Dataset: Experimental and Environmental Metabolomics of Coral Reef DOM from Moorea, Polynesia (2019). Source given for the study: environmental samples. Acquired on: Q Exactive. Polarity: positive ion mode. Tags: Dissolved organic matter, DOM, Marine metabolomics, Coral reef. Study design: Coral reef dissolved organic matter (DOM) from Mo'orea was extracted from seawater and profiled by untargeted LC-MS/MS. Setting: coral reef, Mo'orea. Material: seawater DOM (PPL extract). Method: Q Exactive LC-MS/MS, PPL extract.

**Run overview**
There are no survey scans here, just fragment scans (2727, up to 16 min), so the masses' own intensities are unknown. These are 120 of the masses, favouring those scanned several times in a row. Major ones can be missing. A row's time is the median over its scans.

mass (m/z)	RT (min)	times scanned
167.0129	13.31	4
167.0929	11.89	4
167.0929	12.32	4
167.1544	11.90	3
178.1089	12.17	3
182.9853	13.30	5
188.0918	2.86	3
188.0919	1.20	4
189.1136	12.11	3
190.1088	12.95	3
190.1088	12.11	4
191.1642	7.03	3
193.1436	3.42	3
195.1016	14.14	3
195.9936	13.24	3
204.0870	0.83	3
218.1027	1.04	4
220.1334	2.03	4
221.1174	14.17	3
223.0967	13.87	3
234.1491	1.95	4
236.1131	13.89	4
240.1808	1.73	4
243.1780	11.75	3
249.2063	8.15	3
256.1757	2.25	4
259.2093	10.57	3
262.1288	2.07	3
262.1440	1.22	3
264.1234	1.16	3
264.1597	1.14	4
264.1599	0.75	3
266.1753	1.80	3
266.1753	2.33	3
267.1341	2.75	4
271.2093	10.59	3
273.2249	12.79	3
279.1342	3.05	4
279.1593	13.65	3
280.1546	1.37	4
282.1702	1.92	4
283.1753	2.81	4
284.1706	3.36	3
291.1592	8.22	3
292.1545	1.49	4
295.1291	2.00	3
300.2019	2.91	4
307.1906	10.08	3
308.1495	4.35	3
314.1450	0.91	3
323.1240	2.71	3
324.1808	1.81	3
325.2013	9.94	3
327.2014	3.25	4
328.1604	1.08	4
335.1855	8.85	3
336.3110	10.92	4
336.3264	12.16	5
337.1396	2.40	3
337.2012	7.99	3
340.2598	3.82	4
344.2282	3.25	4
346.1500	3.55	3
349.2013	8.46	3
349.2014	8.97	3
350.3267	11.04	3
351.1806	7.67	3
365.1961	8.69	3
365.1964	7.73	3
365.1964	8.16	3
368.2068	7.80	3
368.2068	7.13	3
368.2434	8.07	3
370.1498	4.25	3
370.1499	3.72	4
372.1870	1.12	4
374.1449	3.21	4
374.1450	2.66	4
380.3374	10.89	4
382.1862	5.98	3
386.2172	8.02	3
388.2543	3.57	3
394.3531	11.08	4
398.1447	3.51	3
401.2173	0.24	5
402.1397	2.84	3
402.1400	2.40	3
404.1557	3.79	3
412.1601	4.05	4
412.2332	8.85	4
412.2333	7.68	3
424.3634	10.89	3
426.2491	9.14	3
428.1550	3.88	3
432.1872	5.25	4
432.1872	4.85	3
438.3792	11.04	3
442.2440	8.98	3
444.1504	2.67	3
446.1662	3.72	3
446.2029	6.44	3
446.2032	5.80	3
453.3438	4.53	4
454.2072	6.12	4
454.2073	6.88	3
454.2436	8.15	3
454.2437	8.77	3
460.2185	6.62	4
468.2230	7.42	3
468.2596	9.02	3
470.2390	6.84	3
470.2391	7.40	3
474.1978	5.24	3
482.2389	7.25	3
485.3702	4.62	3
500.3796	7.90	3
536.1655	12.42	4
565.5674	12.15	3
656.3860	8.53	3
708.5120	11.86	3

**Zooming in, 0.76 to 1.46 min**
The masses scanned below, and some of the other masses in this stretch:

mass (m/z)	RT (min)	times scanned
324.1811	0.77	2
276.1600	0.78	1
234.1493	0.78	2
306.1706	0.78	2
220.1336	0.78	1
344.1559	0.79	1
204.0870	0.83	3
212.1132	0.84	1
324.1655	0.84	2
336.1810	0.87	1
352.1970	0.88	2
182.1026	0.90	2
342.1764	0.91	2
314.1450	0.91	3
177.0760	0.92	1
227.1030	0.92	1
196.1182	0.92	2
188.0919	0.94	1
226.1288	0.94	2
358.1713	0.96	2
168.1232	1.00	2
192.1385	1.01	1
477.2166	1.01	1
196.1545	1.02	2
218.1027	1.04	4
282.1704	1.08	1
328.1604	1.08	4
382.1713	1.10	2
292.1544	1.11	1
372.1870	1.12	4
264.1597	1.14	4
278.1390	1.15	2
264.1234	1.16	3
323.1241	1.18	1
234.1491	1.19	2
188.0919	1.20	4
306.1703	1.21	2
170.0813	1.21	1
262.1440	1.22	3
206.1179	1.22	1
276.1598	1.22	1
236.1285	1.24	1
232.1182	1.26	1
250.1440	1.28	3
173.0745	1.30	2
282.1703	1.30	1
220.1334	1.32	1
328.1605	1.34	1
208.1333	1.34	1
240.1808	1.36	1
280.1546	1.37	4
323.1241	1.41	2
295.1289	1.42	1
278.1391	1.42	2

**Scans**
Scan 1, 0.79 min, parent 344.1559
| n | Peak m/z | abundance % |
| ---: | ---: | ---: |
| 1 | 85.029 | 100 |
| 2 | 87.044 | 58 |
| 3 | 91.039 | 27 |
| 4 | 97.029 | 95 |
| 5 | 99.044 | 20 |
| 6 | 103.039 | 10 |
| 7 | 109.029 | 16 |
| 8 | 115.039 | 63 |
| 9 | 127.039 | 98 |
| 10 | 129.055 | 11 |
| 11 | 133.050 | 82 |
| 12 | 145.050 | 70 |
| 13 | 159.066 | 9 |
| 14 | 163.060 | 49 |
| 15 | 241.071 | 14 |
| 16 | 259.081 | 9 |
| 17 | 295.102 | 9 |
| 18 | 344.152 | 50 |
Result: Ion C12H26NO10+, likely [M+NH4]+ of C12H22O10; structure open. Likely class: Organooxygen compounds.
Fragment ions:
  85.029 C4H5O2+
  87.044 C4H7O2+
  91.039 C3H7O3+
  97.029 C5H5O2+
  99.044 C5H7O2+
  103.039 C4H7O3+
  109.029 C6H5O2+
  115.039 C5H7O3+
  127.039 C6H7O3+
  129.055 C6H9O3+
  133.050 C5H9O4+
  145.050 C6H9O4+
  159.066 C7H11O4+
  163.060 C6H11O5+ (loss of C6H15NO5)
  241.071 C11H13O6+
  259.081 C11H15O7+
  295.102 C11H19O9+
  344.152 C12H26NO10+ precursor

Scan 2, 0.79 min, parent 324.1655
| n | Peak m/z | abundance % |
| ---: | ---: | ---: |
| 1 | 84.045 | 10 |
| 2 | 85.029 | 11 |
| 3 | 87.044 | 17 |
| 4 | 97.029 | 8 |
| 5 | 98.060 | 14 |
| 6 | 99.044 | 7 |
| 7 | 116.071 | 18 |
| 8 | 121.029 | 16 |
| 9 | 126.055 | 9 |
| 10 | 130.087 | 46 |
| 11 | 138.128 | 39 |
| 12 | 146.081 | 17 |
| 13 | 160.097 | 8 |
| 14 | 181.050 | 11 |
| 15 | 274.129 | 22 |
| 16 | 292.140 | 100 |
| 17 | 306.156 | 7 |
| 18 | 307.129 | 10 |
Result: The ion is C13H26NO8+. Likely class: Organooxygen compounds.
Fragment ions:
  84.045 C4H6NO+
  85.029 C4H5O2+
  87.044 C4H7O2+
  97.029 C5H5O2+
  98.060 C5H8NO+
  99.044 C5H7O2+
  116.071 C5H10NO2+
  121.029 C7H5O2+
  126.055 C6H8NO2+
  130.087 C6H12NO2+ (loss of C7H14O6)
  138.128 C9H16N+ (loss of C4H10O8)
  146.081 C6H12NO3+ (loss of C7H14O5)
  160.097 C7H14NO3+ (loss of C6H12O5)
  274.129 C12H20NO6+
  292.140 C12H22NO7+ (loss of CH4O)
  306.156 C13H24NO7+ (loss of H2O)

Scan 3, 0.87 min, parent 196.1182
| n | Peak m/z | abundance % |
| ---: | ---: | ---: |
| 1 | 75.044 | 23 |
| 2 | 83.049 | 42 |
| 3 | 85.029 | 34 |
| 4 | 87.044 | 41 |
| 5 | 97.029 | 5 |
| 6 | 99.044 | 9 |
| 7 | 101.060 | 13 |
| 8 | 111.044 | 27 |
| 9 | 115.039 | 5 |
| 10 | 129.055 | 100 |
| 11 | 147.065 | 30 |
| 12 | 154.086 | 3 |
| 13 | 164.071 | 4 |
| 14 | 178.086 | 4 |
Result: The ion is C7H18NO5+. Likely class: Organooxygen compounds.
Fragment ions:
  75.044 C3H7O2+ (loss of C4H11NO3)
  83.049 C5H7O+
  85.029 C4H5O2+
  87.044 C4H7O2+
  97.029 C5H5O2+
  99.044 C5H7O2+
  101.060 C5H9O2+
  111.044 C6H7O2+
  115.039 C5H7O3+
  129.055 C6H9O3+
  147.065 C6H11O4+

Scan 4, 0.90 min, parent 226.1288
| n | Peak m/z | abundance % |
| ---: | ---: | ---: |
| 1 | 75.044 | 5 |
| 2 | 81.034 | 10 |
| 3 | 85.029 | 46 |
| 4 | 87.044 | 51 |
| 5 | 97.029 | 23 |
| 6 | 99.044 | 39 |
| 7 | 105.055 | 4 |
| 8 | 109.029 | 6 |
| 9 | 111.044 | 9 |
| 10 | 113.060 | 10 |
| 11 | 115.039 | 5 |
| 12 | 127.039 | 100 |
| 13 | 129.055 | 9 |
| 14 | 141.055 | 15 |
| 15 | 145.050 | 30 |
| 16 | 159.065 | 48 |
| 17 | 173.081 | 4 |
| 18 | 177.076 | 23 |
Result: Ion C8H20NO6+, likely [M+NH4]+ of C8H16O6; structure open. Likely class: Organooxygen compounds.
Fragment ions:
  75.044 C3H7O2+ (loss of C5H13NO4)
  81.034 C5H5O+
  85.029 C4H5O2+
  87.044 C4H7O2+
  97.029 C5H5O2+
  99.044 C5H7O2+
  109.029 C6H5O2+
  111.044 C6H7O2+
  113.060 C6H9O2+
  115.039 C5H7O3+
  127.039 C6H7O3+
  129.055 C6H9O3+
  141.055 C7H9O3+
  145.050 C6H9O4+
  159.065 C7H11O4+
  173.081 C8H13O4+ (loss of 2 H2O + NH3)
  177.076 C7H13O5+

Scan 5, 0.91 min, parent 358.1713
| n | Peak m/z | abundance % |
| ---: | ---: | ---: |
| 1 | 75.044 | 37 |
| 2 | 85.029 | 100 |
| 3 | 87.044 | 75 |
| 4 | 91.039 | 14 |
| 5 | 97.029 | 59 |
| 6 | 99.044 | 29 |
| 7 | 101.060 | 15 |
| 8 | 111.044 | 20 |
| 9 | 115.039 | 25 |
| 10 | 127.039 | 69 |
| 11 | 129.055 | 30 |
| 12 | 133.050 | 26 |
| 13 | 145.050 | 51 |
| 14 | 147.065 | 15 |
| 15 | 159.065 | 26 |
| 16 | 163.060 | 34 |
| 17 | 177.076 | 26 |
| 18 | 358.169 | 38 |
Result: Ion C13H28NO10+, likely [M+NH4]+ of C13H24O10; structure open. Likely class: Organooxygen compounds.
Fragment ions:
  75.044 C3H7O2+
  85.029 C4H5O2+
  87.044 C4H7O2+
  91.039 C3H7O3+
  97.029 C5H5O2+
  99.044 C5H7O2+
  101.060 C5H9O2+
  111.044 C6H7O2+
  115.039 C5H7O3+
  127.039 C6H7O3+
  129.055 C6H9O3+
  133.050 C5H9O4+
  145.050 C6H9O4+
  147.065 C6H11O4+
  159.065 C7H11O4+
  163.060 C6H11O5+ (loss of C7H17NO5)
  177.076 C7H13O5+ (loss of C6H15NO5)
  358.169 C13H28NO10+ precursor

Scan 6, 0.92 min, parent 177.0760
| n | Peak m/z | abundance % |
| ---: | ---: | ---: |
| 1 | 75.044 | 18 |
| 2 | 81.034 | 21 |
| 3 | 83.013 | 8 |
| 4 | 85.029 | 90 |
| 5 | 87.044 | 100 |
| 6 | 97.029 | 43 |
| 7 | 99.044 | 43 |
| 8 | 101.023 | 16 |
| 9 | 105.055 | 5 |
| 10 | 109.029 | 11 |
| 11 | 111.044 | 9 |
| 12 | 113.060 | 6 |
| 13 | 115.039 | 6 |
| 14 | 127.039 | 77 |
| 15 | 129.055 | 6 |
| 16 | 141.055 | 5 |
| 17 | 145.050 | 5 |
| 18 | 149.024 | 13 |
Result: The ion is C7H13O5+. May be an in-source fragment.
Fragment ions:
  75.044 C3H7O2+ (loss of C4H6O3)
  81.034 C5H5O+
  83.013 C4H3O2+
  85.029 C4H5O2+ (loss of C3H8O3)
  87.044 C4H7O2+ (loss of C3H6O3)
  97.029 C5H5O2+
  99.044 C5H7O2+ (loss of C2H6O3)
  101.023 C4H5O3+ (loss of C3H8O2)
  105.055 C4H9O3+ (loss of C3H4O2)
  109.029 C6H5O2+
  111.044 C6H7O2+
  113.060 C6H9O2+ (loss of CH2O2 + H2O)
  115.039 C5H7O3+ (loss of C2H6O2)
  127.039 C6H7O3+
  129.055 C6H9O3+ (loss of CH4O2)
  141.055 C7H9O3+ (loss of 2 H2O)
  145.050 C6H9O4+ (loss of CH4O)

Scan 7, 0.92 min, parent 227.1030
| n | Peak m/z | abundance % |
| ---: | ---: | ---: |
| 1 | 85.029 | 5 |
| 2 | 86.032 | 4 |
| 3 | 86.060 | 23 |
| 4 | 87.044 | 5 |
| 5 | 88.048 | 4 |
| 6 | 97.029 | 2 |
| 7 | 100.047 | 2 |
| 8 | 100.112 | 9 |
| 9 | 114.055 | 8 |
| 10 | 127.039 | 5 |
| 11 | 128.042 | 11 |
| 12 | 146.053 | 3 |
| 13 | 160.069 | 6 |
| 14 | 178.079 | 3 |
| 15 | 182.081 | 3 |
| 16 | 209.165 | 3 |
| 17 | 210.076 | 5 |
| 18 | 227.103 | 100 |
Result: The ion is C10H15N2O4+. Likely class: Carboxylic acids and derivatives.
Chance of each structure for C10H14N2O4 [M+H]+:
  Carbidopa, CC(Cc1ccc(O)c(O)c1)(NN)C(=O)O, p=0.06
  Porphobilinogen, NCc1[nH]cc(CCC(=O)O)c1CC(=O)O, p=0.04
  not listed, p=0.90
Fragment ions:
  85.029 C4H5O2+ (loss of C6H10N2O2)
  86.060 C4H8NO+ (loss of C6H7NO3)
  87.044 C4H7O2+ (loss of C6H8N2O2)
  97.029 C5H5O2+ (loss of C5H10N2O2)
  114.055 C5H8NO2+ (loss of C5H7NO2)
  127.039 C6H7O3+ (loss of C4H8N2O)
  182.081 C9H12NO3+ (loss of CH3NO)
  210.076 C10H12NO4+ (loss of NH3)
  227.103 C10H15N2O4+ precursor

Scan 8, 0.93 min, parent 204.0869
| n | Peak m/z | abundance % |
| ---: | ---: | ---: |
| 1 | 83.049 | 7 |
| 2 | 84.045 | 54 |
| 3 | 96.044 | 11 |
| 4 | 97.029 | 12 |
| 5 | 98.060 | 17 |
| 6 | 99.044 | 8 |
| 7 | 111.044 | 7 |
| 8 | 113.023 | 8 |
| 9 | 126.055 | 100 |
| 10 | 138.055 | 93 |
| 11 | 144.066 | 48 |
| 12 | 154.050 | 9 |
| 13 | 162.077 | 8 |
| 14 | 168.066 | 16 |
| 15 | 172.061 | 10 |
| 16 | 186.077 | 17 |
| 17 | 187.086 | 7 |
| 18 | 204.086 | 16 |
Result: The ion is C8H14NO5+. May be an in-source fragment.
Fragment ions:
  83.049 C5H7O+ (loss of C3H7NO4)
  84.045 C4H6NO+ (loss of C4H8O4)
  96.044 C5H6NO+ (loss of C3H8O4)
  97.029 C5H5O2+ (loss of C3H9NO3)
  98.060 C5H8NO+ (loss of C3H6O4)
  99.044 C5H7O2+ (loss of C3H7NO3)
  111.044 C6H7O2+ (loss of C2H7NO3)
  113.023 C5H5O3+ (loss of C3H9NO2)
  126.055 C6H8NO2+ (loss of C2H6O3)
  138.055 C7H8NO2+
  144.066 C6H10NO3+ (loss of C2H4O2)
  154.050 C7H8NO3+
  162.077 C6H12NO4+ (loss of C2H2O)
  168.066 C8H10NO3+ (loss of 2 H2O)
  172.061 C7H10NO4+ (loss of CH4O)
  186.077 C8H12NO4+ (loss of H2O)
  204.086 C8H14NO5+ precursor

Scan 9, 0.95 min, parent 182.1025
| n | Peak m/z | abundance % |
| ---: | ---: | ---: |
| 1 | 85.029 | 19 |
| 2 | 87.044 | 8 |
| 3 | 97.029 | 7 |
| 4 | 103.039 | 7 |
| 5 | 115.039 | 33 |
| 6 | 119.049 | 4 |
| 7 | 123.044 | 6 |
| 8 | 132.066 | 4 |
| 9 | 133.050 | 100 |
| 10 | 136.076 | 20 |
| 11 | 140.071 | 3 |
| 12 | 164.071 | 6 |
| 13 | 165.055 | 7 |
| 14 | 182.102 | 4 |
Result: Ion C6H16NO5+, likely [M+NH4]+ of C6H12O5; structure open.
Fragment ions:
  85.029 C4H5O2+
  87.044 C4H7O2+
  97.029 C5H5O2+
  103.039 C4H7O3+
  115.039 C5H7O3+
  133.050 C5H9O4+
  182.102 C6H16NO5+ precursor

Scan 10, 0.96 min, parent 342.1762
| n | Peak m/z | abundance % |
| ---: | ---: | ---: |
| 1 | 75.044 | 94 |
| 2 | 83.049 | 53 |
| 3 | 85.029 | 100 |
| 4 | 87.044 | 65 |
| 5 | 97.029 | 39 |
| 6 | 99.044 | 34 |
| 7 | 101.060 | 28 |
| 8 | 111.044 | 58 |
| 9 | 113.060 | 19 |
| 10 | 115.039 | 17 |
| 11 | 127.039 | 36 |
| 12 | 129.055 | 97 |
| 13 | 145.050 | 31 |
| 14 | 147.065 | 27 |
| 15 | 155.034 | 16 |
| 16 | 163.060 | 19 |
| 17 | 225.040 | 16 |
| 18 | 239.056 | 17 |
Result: Ion C13H28NO9+, likely [M+NH4]+ of C13H24O9; structure open. Likely class: Organooxygen compounds.
Fragment ions:
  75.044 C3H7O2+
  83.049 C5H7O+
  85.029 C4H5O2+
  87.044 C4H7O2+
  97.029 C5H5O2+
  99.044 C5H7O2+
  101.060 C5H9O2+
  111.044 C6H7O2+
  113.060 C6H9O2+
  115.039 C5H7O3+
  127.039 C6H7O3+
  129.055 C6H9O3+
  145.050 C6H9O4+
  147.065 C6H11O4+ (loss of C7H17NO5)
  155.034 C7H7O4+
  163.060 C6H11O5+ (loss of C7H17NO4)

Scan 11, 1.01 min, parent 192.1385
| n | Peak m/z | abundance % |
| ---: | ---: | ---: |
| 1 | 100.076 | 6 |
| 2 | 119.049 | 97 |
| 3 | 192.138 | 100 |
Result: The ion is C12H18NO+. Likely class: Benzene and substituted derivatives.
Fragment ions:
  100.076 C5H10NO+ (loss of C7H8)
  119.049 C8H7O+ (loss of C4H11N)
  192.138 C12H18NO+ precursor

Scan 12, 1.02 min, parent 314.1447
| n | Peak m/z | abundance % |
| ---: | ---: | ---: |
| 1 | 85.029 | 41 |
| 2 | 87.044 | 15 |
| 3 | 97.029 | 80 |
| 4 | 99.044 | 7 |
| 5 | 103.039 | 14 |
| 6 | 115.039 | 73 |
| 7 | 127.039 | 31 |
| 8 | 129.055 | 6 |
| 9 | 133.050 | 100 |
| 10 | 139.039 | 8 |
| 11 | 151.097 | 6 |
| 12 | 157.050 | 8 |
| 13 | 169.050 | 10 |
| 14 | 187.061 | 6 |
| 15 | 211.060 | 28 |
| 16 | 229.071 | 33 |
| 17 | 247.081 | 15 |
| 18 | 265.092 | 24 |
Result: Ion C11H24NO9+, likely [M+NH4]+ of C11H20O9; structure open. Likely class: Organooxygen compounds.
Fragment ions:
  85.029 C4H5O2+
  87.044 C4H7O2+
  97.029 C5H5O2+
  99.044 C5H7O2+
  103.039 C4H7O3+
  115.039 C5H7O3+
  127.039 C6H7O3+
  129.055 C6H9O3+
  133.050 C5H9O4+ (loss of C6H15NO5)
  139.039 C7H7O3+
  151.097 C6H15O4+ (loss of C5H9NO5)
  157.050 C7H9O4+
  169.050 C8H9O4+
  187.061 C8H11O5+
  211.060 C10H11O5+
  229.071 C10H13O6+
  247.081 C10H15O7+
  265.092 C10H17O8+

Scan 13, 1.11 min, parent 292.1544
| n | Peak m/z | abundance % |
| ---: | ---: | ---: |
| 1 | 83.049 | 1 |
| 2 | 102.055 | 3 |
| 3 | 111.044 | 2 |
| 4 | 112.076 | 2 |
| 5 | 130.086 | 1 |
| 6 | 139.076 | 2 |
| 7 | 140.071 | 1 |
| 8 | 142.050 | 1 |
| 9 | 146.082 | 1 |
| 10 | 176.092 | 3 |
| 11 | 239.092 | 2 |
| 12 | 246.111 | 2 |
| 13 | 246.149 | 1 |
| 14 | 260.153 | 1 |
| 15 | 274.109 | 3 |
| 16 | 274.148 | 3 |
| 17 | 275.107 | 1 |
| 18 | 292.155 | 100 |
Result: The ion is C16H22NO4+.
Chance of each structure for C16H21NO4 [M+H]+:
  4-cyano-4-(3,4-dimethoxyphenyl)-5-methylhexanoic acid, COc1ccc(C(C#N)(CCC(=O)O)C(C)C)cc1OC, p=0.20
  not listed, p=0.80
Fragment ions:
  83.049 C5H7O+
  102.055 C4H8NO2+ (loss of C12H14O2)
  111.044 C6H7O2+ (loss of C10H15NO2)
  112.076 C6H10NO+ (loss of C10H12O3)
  130.086 C6H12NO2+ (loss of C10H10O2)
  139.076 C8H11O2+ (loss of C8H11NO2)
  140.071 C7H10NO2+ (loss of C9H12O2)
  142.050 C6H8NO3+ (loss of C10H14O)
  146.082 C6H12NO3+ (loss of C10H10O)
  176.092 C7H14NO4+ (loss of C9H8)
  246.149 C15H20NO2+ (loss of CH2O2)
  292.155 C16H22NO4+ precursor

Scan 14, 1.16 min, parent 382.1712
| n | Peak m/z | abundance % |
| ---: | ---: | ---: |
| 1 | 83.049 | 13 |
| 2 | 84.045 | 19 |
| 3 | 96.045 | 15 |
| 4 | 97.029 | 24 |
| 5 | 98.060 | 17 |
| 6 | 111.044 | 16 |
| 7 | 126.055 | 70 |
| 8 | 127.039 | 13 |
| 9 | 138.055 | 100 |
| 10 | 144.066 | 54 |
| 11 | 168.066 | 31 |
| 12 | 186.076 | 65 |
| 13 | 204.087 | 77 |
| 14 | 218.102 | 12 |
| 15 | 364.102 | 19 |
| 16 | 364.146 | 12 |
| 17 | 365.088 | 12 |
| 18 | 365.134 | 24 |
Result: Ion C15H28NO10+, likely [M+H]+ of C15H27NO10; structure open. Likely class: Organooxygen compounds.
Fragment ions:
  83.049 C5H7O+
  84.045 C4H6NO+
  96.045 C5H6NO+
  97.029 C5H5O2+
  98.060 C5H8NO+
  111.044 C6H7O2+
  126.055 C6H8NO2+
  127.039 C6H7O3+
  138.055 C7H8NO2+
  144.066 C6H10NO3+
  168.066 C8H10NO3+
  186.076 C8H12NO4+ (loss of C7H16O6)
  204.087 C8H14NO5+ (loss of C7H14O5)
  218.102 C9H16NO5+ (loss of C6H12O5)

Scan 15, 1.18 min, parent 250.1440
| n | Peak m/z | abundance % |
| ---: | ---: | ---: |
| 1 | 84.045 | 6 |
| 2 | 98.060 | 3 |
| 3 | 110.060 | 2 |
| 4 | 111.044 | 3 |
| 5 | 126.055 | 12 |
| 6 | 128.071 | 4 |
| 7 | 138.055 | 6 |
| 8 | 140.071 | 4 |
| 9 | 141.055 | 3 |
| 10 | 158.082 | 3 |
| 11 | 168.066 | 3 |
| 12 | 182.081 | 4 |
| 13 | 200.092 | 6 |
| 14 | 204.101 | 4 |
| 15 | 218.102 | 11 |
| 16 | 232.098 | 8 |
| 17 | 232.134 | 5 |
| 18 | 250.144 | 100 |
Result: The ion is C14H20NO3+.
Fragment ions:
  84.045 C4H6NO+ (loss of C10H14O2)
  98.060 C5H8NO+ (loss of C9H12O2)
  110.060 C6H8NO+ (loss of C8H12O2)
  111.044 C6H7O2+ (loss of C8H13NO)
  126.055 C6H8NO2+ (loss of C8H12O)
  128.071 C6H10NO2+ (loss of C8H10O)
  138.055 C7H8NO2+ (loss of C7H12O)
  140.071 C7H10NO2+ (loss of C7H10O)
  141.055 C7H9O3+ (loss of C7H11N)
  158.082 C7H12NO3+ (loss of C7H8)
  168.066 C8H10NO3+ (loss of C6H10)
  182.081 C9H12NO3+ (loss of C5H8)
  204.101 C12H14NO2+ (loss of C2H6O)
  232.134 C14H18NO2+ (loss of H2O)
  250.144 C14H20NO3+ precursor

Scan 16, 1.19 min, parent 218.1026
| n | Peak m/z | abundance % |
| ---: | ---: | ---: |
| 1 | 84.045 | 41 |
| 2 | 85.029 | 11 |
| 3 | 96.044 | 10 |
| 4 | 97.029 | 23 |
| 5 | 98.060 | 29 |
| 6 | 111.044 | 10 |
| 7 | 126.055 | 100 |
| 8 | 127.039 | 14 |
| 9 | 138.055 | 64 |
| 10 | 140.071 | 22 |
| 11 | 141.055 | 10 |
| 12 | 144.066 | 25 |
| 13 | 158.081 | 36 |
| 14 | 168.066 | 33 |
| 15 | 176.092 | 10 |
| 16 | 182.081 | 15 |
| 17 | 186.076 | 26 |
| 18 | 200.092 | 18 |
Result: The ion is C9H16NO5+.
Fragment ions:
  84.045 C4H6NO+ (loss of C5H10O4)
  85.029 C4H5O2+ (loss of C5H11NO3)
  96.044 C5H6NO+ (loss of C4H10O4)
  97.029 C5H5O2+ (loss of C4H11NO3)
  98.060 C5H8NO+ (loss of C4H8O4)
  111.044 C6H7O2+ (loss of C3H9NO3)
  126.055 C6H8NO2+ (loss of C3H8O3)
  127.039 C6H7O3+ (loss of C3H9NO2)
  138.055 C7H8NO2+
  140.071 C7H10NO2+ (loss of C2H6O3)
  141.055 C7H9O3+ (loss of C2H7NO2)
  144.066 C6H10NO3+ (loss of C3H6O2)
  158.081 C7H12NO3+ (loss of C2H4O2)
  168.066 C8H10NO3+
  176.092 C7H14NO4+ (loss of C2H2O)
  182.081 C9H12NO3+ (loss of 2 H2O)
  186.076 C8H12NO4+ (loss of CH4O)
  200.092 C9H14NO4+ (loss of H2O)

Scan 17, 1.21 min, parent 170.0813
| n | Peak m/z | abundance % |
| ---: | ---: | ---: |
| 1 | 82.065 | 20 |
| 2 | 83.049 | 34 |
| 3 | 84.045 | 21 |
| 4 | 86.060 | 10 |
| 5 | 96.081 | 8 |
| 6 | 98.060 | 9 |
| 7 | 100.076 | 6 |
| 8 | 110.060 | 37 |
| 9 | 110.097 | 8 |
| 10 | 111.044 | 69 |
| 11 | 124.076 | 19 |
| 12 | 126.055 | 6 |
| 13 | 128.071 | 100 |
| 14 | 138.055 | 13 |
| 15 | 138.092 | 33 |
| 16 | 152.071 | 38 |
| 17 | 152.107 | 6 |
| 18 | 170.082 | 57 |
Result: The ion is C8H12NO3+.
Fragment ions:
  82.065 C5H8N+ (loss of C3H4O3)
  83.049 C5H7O+ (loss of C3H5NO2)
  84.045 C4H6NO+ (loss of C4H6O2)
  86.060 C4H8NO+ (loss of C4H4O2)
  96.081 C6H10N+ (loss of C2H2O3)
  98.060 C5H8NO+ (loss of C3H4O2)
  100.076 C5H10NO+ (loss of C3H2O2)
  110.060 C6H8NO+ (loss of C2H4O2)
  111.044 C6H7O2+ (loss of C2H5NO)
  124.076 C7H10NO+ (loss of CH2O2)
  126.055 C6H8NO2+ (loss of C2H4O)
  128.071 C6H10NO2+ (loss of C2H2O)
  138.055 C7H8NO2+ (loss of CH4O)
  152.071 C8H10NO2+ (loss of H2O)
  170.082 C8H12NO3+ precursor

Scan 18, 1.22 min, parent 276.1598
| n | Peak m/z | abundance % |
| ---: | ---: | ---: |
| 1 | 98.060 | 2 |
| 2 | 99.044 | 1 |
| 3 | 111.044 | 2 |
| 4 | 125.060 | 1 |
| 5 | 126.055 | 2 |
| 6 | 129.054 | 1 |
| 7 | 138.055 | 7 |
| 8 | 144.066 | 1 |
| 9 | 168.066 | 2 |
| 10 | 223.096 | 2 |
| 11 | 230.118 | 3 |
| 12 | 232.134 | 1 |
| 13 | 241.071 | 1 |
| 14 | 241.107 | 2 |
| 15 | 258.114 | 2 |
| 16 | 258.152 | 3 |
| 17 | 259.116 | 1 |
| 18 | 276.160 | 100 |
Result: The ion is C16H22NO3+.
Fragment ions:
  98.060 C5H8NO+ (loss of C11H14O2)
  99.044 C5H7O2+ (loss of C11H15NO)
  111.044 C6H7O2+ (loss of C10H15NO)
  125.060 C7H9O2+ (loss of C9H13NO)
  126.055 C6H8NO2+ (loss of C10H14O)
  129.054 C6H9O3+ (loss of C10H13N)
  138.055 C7H8NO2+ (loss of C9H14O)
  144.066 C6H10NO3+ (loss of C10H12)
  168.066 C8H10NO3+ (loss of C8H12)
  230.118 C14H16NO2+ (loss of C2H6O)
  232.134 C14H18NO2+ (loss of C2H4O)
  276.160 C16H22NO3+ precursor

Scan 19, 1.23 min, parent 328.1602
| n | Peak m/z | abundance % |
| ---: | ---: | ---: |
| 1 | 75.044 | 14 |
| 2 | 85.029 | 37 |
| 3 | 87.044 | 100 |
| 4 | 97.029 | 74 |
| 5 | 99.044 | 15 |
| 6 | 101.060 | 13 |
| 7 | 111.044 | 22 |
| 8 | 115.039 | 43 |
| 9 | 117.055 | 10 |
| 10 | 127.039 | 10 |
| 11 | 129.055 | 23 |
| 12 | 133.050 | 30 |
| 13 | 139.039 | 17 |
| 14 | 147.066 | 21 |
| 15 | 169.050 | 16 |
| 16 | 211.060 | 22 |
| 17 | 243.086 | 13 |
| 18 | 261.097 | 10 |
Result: Ion C12H26NO9+, likely [M+NH4]+ of C12H22O9; structure open. Likely class: Organooxygen compounds.
Fragment ions:
  75.044 C3H7O2+
  85.029 C4H5O2+
  87.044 C4H7O2+
  97.029 C5H5O2+
  99.044 C5H7O2+
  101.060 C5H9O2+
  111.044 C6H7O2+
  115.039 C5H7O3+
  117.055 C5H9O3+
  127.039 C6H7O3+
  129.055 C6H9O3+
  133.050 C5H9O4+ (loss of C7H17NO5)
  139.039 C7H7O3+
  147.066 C6H11O4+ (loss of C6H15NO5)
  169.050 C8H9O4+
  211.060 C10H11O5+
  243.086 C11H15O6+
  261.097 C11H17O7+

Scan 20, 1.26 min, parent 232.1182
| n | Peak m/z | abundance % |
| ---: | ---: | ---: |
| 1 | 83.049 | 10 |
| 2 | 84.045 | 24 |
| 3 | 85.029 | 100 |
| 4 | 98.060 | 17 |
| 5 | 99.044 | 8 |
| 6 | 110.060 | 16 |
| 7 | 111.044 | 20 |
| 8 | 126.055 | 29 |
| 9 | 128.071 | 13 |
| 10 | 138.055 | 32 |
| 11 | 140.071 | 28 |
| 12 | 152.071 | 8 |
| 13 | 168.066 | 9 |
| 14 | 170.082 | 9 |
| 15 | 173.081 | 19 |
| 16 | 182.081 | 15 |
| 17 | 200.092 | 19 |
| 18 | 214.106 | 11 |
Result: The ion is C10H18NO5+.
Fragment ions:
  83.049 C5H7O+ (loss of C5H11NO4)
  84.045 C4H6NO+ (loss of C6H12O4)
  85.029 C4H5O2+ (loss of C6H13NO3)
  98.060 C5H8NO+ (loss of C5H10O4)
  99.044 C5H7O2+ (loss of C5H11NO3)
  110.060 C6H8NO+ (loss of C4H10O4)
  111.044 C6H7O2+ (loss of C4H11NO3)
  126.055 C6H8NO2+ (loss of C4H10O3)
  128.071 C6H10NO2+ (loss of C4H8O3)
  138.055 C7H8NO2+
  140.071 C7H10NO2+ (loss of C3H8O3)
  152.071 C8H10NO2+
  168.066 C8H10NO3+
  170.082 C8H12NO3+ (loss of C2H6O2)
  173.081 C8H13O4+ (loss of C2H5NO)
  182.081 C9H12NO3+
  200.092 C9H14NO4+ (loss of CH4O)

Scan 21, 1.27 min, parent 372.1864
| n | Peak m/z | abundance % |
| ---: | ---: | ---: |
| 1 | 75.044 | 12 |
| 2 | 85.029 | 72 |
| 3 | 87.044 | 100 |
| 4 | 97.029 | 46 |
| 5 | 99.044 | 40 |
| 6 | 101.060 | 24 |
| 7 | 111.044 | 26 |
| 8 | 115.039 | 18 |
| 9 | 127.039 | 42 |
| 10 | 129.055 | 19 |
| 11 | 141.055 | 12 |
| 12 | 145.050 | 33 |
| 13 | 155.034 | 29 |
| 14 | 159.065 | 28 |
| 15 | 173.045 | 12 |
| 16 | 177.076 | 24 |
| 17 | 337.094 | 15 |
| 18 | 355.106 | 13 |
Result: Ion C14H30NO10+, likely [M+NH4]+ of C14H26O10; structure open. Likely class: Organooxygen compounds.
Fragment ions:
  75.044 C3H7O2+
  85.029 C4H5O2+
  87.044 C4H7O2+
  97.029 C5H5O2+
  99.044 C5H7O2+
  101.060 C5H9O2+
  111.044 C6H7O2+
  115.039 C5H7O3+
  127.039 C6H7O3+
  129.055 C6H9O3+
  141.055 C7H9O3+
  145.050 C6H9O4+
  155.034 C7H7O4+
  159.065 C7H11O4+
  173.045 C7H9O5+
  177.076 C7H13O5+ (loss of C7H17NO5)

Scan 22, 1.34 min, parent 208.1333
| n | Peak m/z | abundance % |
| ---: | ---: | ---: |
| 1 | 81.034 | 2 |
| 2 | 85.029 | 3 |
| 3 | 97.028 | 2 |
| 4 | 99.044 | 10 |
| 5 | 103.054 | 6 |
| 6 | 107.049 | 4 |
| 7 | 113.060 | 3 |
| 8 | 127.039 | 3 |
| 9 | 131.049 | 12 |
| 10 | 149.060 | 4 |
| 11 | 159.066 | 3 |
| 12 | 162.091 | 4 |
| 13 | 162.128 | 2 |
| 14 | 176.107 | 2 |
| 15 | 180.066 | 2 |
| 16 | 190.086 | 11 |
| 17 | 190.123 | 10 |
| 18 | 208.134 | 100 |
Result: The ion is C12H18NO2+.
Fragment ions:
  81.034 C5H5O+ (loss of C7H13NO)
  85.029 C4H5O2+ (loss of C8H13N)
  97.028 C5H5O2+ (loss of C7H13N)
  99.044 C5H7O2+ (loss of C7H11N)
  103.054 C8H7+ (loss of C4H11NO2)
  107.049 C7H7O+ (loss of C5H11NO)
  113.060 C6H9O2+ (loss of C6H9N)
  131.049 C9H7O+
  149.060 C9H9O2+ (loss of C3H9N)
  162.091 C10H12NO+ (loss of C2H6O)
  162.128 C11H16N+ (loss of CH2O2)
  176.107 C11H14NO+ (loss of CH4O)
  190.123 C12H16NO+ (loss of H2O)
  208.134 C12H18NO2+ precursor

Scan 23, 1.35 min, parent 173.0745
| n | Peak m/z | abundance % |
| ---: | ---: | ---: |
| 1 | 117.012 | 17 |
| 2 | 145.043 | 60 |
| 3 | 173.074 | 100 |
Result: Ion C7H13N2OS+, likely [M+H]+ of C7H12N2OS; structure open.
Fragment ions:
  117.012 C3H5N2OS+ (loss of C4H8)
  145.043 C5H9N2OS+ (loss of C2H4)
  173.074 C7H13N2OS+ precursor

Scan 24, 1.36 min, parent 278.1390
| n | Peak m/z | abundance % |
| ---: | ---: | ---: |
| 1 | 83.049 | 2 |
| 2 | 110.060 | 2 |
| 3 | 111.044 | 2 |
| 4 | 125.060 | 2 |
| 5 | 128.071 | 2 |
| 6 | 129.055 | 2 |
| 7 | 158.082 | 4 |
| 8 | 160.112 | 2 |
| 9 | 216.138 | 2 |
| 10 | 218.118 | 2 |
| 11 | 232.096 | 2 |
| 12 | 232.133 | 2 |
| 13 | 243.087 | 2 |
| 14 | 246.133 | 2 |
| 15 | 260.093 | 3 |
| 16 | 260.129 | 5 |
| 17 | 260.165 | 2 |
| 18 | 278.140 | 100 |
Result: The ion is C15H20NO4+.
Fragment ions:
  83.049 C5H7O+ (loss of C10H13NO3)
  110.060 C6H8NO+ (loss of C9H12O3)
  111.044 C6H7O2+ (loss of C9H13NO2)
  125.060 C7H9O2+ (loss of C8H11NO2)
  128.071 C6H10NO2+ (loss of C9H10O2)
  129.055 C6H9O3+ (loss of C9H11NO)
  158.082 C7H12NO3+ (loss of C8H8O)
  160.112 C11H14N+ (loss of C4H6O4)
  216.138 C14H18NO+ (loss of CH2O3)
  218.118 C13H16NO2+ (loss of C2H4O2)
  232.133 C14H18NO2+ (loss of CH2O2)
  260.129 C15H18NO3+ (loss of H2O)
  278.140 C15H20NO4+ precursor

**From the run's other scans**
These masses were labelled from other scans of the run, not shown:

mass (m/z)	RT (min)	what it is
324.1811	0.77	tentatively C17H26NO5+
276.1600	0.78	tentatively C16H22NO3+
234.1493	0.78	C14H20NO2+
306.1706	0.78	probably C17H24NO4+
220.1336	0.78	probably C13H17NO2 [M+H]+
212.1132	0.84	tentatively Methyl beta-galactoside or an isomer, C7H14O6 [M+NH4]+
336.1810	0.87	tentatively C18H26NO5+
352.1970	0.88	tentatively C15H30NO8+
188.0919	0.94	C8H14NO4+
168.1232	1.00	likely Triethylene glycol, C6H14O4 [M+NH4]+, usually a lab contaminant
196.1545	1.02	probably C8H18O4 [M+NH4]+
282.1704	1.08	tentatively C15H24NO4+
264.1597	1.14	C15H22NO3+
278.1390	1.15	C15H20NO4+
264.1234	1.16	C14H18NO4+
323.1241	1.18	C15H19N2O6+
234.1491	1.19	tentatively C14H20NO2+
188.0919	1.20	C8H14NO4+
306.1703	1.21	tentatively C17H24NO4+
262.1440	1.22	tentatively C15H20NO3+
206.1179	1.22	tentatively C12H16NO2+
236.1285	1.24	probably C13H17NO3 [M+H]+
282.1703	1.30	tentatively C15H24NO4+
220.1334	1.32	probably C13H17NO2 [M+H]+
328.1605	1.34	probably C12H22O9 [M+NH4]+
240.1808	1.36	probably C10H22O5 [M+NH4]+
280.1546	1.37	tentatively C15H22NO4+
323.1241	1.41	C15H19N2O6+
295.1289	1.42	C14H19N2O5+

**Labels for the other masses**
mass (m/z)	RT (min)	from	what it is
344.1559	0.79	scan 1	probably C12H22O10 [M+NH4]+
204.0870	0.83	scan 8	C8H14NO5+
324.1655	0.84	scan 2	C13H26NO8+
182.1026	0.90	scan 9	probably C6H12O5 [M+NH4]+
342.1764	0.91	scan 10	probably C13H24O9 [M+NH4]+
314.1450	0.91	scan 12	probably C11H20O9 [M+NH4]+
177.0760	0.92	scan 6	C7H13O5+
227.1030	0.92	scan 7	C10H15N2O4+
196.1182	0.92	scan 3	C7H18NO5+
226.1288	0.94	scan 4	probably C8H16O6 [M+NH4]+
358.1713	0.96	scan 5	probably C13H24O10 [M+NH4]+
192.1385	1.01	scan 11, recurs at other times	C12H18NO+ (perhaps background, or a peak's tail)
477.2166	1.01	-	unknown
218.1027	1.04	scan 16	C9H16NO5+
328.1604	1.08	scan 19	probably C12H22O9 [M+NH4]+
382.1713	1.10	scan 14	probably C15H27NO10 [M+H]+
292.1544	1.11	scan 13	C16H22NO4+
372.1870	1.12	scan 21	probably C14H26O10 [M+NH4]+
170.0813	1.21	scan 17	C8H12NO3+
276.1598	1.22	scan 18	C16H22NO3+
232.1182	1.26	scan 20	C10H18NO5+
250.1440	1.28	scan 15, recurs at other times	C14H20NO3+ (perhaps background, or a peak's tail)
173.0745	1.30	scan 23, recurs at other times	probably C7H12N2OS [M+H]+ (perhaps background, or a peak's tail)
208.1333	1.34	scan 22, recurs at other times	C12H18NO2+ (perhaps background, or a peak's tail)
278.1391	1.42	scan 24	C15H20NO4+